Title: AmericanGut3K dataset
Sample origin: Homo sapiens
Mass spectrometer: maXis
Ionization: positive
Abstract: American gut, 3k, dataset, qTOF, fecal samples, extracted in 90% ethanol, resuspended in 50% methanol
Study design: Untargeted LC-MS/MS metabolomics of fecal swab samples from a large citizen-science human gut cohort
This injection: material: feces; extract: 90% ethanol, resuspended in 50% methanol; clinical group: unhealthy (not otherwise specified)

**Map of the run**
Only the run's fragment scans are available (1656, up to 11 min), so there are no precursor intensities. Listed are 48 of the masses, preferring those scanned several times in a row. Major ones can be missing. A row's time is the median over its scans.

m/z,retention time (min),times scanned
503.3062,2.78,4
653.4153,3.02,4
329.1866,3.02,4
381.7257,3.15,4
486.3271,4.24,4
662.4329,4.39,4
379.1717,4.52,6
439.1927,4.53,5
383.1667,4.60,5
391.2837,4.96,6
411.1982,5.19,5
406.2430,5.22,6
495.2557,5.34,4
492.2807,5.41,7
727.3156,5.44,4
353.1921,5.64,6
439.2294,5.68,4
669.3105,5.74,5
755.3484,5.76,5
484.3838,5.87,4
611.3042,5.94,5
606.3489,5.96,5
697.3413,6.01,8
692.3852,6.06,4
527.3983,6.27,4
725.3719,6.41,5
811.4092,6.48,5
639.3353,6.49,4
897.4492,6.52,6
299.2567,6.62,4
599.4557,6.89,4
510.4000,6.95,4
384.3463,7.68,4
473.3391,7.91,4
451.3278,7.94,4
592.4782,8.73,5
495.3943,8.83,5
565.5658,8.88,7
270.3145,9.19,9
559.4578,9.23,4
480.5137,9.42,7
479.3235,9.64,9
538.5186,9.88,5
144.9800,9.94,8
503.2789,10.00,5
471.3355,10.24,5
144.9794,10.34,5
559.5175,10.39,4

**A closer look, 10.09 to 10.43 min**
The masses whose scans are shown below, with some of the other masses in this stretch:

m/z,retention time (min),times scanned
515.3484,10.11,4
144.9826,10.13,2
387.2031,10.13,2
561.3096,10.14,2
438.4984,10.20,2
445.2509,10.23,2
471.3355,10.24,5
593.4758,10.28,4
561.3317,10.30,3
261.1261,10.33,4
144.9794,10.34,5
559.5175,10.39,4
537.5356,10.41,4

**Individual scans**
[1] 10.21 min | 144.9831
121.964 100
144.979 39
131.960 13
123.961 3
Tentative composition C5H2N2NaS+. This spectrum alone may not be enough to confirm it. Some main peaks are unassigned, so the spectrum may be mixed.

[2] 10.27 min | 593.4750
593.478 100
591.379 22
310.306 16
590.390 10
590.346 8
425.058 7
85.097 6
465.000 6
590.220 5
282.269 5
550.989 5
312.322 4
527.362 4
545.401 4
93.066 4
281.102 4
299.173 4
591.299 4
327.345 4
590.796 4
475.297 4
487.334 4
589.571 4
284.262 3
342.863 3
Tentative composition C36H65O6+. A better scan would help confirm this.

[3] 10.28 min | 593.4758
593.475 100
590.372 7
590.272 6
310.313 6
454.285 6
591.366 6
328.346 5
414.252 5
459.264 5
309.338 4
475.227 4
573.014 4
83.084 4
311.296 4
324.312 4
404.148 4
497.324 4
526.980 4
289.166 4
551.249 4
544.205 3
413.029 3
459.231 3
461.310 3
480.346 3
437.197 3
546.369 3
Tentative composition C36H65O6+. A better scan would help confirm this.

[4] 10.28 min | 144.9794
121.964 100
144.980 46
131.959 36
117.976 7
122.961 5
Reads as inorganic or metal-containing ion. A better scan would help confirm this. (p = 0.61)

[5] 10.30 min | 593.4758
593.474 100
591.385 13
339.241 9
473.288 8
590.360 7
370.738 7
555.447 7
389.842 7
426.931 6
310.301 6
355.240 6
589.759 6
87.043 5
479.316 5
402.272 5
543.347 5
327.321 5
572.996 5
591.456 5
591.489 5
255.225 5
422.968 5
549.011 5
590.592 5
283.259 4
Tentative composition C36H65O6+. A better scan would help confirm this.

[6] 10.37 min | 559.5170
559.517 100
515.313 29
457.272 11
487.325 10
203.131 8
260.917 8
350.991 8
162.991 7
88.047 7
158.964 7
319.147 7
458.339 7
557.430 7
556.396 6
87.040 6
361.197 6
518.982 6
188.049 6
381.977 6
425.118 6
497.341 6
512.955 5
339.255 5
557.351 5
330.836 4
Tentative composition C34H68N2NaO2+. Another ion of the same compound would help confirm this.

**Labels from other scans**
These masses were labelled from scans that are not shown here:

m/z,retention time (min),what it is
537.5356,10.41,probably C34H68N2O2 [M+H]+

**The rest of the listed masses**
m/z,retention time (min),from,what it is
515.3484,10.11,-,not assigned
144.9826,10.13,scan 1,tentatively C5H2N2NaS+ (the spectrum may be mixed)
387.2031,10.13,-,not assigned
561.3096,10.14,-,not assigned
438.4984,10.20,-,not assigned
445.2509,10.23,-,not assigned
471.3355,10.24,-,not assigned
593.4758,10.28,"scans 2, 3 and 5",tentatively C36H65O6+
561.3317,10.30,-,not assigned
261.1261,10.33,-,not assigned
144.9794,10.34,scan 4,probably an inorganic or metal-containing ion
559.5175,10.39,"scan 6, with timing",probably [M+Na]+ of the molecule that gives 537.5356 (C34H68N2O2)

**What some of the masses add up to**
- At 10.41 min, 2 masses probably come from one molecule, C34H68N2O2: 537.5356 [M+H]+ and 559.5175 [M+Na]+.